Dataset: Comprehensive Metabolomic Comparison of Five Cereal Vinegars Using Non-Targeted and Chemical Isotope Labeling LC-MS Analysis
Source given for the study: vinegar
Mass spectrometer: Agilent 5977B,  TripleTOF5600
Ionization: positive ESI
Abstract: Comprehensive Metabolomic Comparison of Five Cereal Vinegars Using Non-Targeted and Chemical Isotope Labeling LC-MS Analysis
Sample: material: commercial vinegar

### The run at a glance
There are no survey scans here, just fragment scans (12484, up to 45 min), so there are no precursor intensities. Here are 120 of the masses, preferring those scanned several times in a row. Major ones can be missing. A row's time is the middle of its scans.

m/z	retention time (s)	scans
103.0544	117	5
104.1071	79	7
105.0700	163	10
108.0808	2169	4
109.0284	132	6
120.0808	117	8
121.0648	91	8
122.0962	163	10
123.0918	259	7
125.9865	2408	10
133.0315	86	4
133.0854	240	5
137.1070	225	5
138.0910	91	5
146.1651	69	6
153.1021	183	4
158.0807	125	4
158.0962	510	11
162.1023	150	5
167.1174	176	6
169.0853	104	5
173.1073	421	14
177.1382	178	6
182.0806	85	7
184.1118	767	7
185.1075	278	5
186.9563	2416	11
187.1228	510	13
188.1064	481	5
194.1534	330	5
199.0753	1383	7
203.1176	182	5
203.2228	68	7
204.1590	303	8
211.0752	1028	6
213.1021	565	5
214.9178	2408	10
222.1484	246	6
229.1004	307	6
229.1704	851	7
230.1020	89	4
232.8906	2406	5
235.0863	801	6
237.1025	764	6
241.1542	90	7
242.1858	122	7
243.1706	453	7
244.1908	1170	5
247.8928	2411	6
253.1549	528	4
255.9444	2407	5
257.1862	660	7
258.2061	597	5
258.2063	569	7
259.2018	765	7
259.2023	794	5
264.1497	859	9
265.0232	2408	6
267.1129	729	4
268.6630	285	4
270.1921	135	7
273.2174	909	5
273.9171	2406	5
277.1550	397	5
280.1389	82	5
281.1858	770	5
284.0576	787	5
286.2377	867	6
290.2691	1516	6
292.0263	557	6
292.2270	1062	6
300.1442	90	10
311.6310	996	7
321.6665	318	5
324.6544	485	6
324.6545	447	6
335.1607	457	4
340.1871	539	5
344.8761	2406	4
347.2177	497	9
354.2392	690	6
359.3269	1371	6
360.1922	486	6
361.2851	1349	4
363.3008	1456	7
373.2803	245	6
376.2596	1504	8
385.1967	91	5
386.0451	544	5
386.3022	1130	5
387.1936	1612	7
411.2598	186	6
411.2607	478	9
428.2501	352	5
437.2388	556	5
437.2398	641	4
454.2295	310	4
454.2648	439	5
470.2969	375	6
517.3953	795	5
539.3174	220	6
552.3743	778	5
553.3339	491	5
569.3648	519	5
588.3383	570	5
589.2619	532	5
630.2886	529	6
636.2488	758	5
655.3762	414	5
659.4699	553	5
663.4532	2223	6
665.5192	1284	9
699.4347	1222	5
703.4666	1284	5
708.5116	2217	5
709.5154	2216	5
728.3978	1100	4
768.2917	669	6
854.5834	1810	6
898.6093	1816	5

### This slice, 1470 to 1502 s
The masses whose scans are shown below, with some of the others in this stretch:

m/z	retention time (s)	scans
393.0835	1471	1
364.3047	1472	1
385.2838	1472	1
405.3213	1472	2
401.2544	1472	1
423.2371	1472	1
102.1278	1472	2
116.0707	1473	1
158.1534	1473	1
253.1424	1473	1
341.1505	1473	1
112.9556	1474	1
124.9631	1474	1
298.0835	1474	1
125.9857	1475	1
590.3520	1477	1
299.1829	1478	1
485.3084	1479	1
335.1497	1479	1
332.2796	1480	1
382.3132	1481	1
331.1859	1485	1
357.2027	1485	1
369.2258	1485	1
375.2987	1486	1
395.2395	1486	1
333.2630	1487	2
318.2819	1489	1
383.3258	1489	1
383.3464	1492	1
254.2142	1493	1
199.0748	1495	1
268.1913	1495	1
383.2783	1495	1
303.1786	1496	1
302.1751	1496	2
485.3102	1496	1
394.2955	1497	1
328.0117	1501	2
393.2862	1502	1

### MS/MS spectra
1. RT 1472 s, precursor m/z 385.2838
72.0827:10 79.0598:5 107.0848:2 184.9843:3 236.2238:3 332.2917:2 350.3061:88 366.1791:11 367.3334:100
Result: Best ion formula, uncertain: C22H38N2NaO2+. Another ion of the same compound would help confirm this. Some main peaks are unassigned, so the spectrum may be mixed.

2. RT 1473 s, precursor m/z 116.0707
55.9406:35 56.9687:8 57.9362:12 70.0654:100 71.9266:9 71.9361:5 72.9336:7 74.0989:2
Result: [M+H]+ of C5H9NO2, probably Proline, O=C(O)C1CCCN1. (p = 0.72). Class: Carboxylic acids and derivatives.
Chance of each structure for C5H9NO2 [M+H]+: Proline, O=C(O)C1CCCN1 0.72 | Allylglycine, C=CCC(N)C(=O)O 0.04 | not listed 0.24

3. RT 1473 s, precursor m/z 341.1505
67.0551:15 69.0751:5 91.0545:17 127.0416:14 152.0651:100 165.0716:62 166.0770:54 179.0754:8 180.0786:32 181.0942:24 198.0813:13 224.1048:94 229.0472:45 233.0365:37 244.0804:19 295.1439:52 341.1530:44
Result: Losses from the precursor: CH2O2 to 295.1439. Low-mass fragments fit 91.0545 C7H7+, 67.0551 C5H7+. Often a marker: 91.0545 (benzyl or tropylium); isomers are possible.

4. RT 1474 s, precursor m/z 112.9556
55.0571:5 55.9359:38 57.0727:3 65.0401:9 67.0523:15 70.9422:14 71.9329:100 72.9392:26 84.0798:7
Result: Reads as inorganic or metal-containing ion. (p = 0.80)

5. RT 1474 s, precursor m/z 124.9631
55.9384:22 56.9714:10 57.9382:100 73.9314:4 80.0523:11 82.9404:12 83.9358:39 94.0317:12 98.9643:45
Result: Reads as inorganic or metal-containing ion. (p = 0.80)

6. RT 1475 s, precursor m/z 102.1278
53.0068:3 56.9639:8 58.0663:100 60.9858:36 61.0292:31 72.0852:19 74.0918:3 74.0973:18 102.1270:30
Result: Best ion formula, uncertain: C6H16N+. This spectrum alone may not be enough to confirm it. (p = 0.83).
Chance of each structure: Triethylamine, CCN(CC)CC as [M+H]+ 0.28 | hexylamine, CCCCCCN as [M+H]+ 0.08 | diethyl(dimethyl)azanium, CC[N+](C)(C)CC as [M]+ 0.03 | not listed 0.61

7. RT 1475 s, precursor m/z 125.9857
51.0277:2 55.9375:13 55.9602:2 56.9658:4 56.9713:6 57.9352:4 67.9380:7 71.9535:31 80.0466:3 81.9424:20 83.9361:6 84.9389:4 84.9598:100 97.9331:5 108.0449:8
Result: Reads as inorganic or metal-containing ion. (p = 0.80)

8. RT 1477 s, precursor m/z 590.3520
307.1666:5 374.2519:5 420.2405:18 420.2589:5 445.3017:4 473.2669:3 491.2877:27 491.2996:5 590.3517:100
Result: Best ion formula, uncertain: C28H49N5NaO7+. (p = 0.80)

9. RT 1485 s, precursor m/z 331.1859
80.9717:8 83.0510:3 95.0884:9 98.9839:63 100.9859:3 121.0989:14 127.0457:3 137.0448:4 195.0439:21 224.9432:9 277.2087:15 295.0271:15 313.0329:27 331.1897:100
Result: Best ion formula, uncertain: C18H28NaO4+. This scan alone may not settle the call.

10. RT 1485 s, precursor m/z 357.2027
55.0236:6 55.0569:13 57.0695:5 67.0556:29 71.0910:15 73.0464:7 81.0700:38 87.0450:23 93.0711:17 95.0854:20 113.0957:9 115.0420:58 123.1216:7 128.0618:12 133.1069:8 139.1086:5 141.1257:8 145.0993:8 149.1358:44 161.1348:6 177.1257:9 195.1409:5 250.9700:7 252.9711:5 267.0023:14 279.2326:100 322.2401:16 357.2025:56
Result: Best ion formula, uncertain: C20H30NaO4+. Some main peaks are unassigned, so the spectrum may be mixed.

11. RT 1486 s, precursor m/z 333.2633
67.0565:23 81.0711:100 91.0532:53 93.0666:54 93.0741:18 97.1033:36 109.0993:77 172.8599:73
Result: Best ion formula, uncertain: C18H37O5+.

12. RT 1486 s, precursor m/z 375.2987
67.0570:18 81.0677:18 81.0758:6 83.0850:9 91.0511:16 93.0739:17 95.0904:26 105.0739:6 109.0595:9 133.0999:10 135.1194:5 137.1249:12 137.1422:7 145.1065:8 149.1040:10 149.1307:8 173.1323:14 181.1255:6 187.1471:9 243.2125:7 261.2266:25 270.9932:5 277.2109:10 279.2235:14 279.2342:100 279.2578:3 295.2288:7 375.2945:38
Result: Low-mass fragments fit 173.1323 C13H17+, 83.0850 C6H11+.

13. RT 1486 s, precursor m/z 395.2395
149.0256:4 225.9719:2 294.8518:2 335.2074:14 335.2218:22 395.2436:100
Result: Best ion formula, uncertain: C20H36NaO6+. (p = 0.74)

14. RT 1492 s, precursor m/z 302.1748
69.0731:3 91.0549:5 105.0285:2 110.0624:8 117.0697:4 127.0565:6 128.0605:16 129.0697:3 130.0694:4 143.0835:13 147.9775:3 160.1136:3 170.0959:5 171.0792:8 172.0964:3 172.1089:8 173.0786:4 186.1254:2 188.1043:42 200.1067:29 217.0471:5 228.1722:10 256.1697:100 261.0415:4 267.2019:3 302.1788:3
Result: C18H24NO3+; most likely C18H23NO3 as [M+H]+. No structure assigned. (p = 0.92) Class: Carboxylic acids and derivatives.

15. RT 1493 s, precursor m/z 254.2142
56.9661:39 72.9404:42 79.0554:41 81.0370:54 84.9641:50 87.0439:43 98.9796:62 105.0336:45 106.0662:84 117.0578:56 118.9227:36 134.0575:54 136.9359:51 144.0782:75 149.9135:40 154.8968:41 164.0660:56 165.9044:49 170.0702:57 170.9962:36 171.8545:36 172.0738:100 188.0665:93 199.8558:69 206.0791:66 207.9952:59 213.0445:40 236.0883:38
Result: Low-mass fragments fit 79.0554 C6H7+.

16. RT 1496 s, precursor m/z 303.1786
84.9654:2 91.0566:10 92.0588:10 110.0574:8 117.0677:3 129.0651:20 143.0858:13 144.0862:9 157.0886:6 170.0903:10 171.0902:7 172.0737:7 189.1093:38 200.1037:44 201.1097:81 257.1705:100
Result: Best ion formula, uncertain: C18H24NO3+. The selected precursor is its M+1 isotope peak.

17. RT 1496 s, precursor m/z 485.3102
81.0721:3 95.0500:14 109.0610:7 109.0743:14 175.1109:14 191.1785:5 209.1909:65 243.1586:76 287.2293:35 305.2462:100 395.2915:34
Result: Possibly a dimer of the ion at 243.1586. Losses from the precursor: C6H12O6 to 305.2462. Low-mass fragments fit 95.0500 C6H7O+.

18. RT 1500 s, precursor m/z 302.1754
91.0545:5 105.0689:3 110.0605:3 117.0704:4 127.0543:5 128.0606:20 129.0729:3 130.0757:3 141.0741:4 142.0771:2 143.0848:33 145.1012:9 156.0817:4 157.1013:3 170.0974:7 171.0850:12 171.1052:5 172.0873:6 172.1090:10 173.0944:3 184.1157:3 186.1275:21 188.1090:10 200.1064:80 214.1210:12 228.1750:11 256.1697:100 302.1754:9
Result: C18H24NO3+; most likely C18H23NO3 as [M+H]+. No structure assigned. (p = 0.94) Class: Carboxylic acids and derivatives.

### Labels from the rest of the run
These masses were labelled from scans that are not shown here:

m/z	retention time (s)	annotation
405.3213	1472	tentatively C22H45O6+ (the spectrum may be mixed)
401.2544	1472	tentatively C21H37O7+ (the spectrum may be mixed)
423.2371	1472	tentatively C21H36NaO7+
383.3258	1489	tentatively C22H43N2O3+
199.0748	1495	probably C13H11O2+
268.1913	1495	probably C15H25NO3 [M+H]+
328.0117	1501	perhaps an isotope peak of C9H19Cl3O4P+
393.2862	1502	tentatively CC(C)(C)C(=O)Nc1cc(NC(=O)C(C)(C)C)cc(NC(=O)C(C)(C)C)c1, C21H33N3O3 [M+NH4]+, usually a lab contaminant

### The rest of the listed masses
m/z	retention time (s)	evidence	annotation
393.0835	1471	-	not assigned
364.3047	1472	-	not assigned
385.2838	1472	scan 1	tentatively C22H38N2NaO2+ (the spectrum may be mixed)
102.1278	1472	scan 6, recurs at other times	tentatively C6H16N+ (perhaps background, or a peak's tail)
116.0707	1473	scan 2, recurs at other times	likely Proline, C5H9NO2 [M+H]+ (perhaps background, or a peak's tail)
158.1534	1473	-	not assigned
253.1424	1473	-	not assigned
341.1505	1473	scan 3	not assigned
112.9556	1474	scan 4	probably an inorganic or metal-containing ion
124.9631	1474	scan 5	probably an inorganic or metal-containing ion
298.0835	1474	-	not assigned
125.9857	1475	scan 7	probably an inorganic or metal-containing ion
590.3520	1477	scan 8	tentatively C28H49N5NaO7+
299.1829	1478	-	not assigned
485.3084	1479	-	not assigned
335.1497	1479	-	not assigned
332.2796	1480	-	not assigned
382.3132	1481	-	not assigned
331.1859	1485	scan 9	tentatively C18H28NaO4+
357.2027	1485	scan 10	tentatively C20H30NaO4+ (the spectrum may be mixed)
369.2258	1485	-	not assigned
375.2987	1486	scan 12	not assigned
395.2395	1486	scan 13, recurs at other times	tentatively C20H36NaO6+ (perhaps background, or a peak's tail)
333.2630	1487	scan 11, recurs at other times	tentatively C18H37O5+ (perhaps background, or a peak's tail)
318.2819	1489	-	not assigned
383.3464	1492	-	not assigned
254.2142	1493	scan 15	not assigned
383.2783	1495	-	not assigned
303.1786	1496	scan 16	perhaps an isotope peak of C18H24NO3+
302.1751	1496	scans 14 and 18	probably C18H23NO3 [M+H]+
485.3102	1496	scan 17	not assigned
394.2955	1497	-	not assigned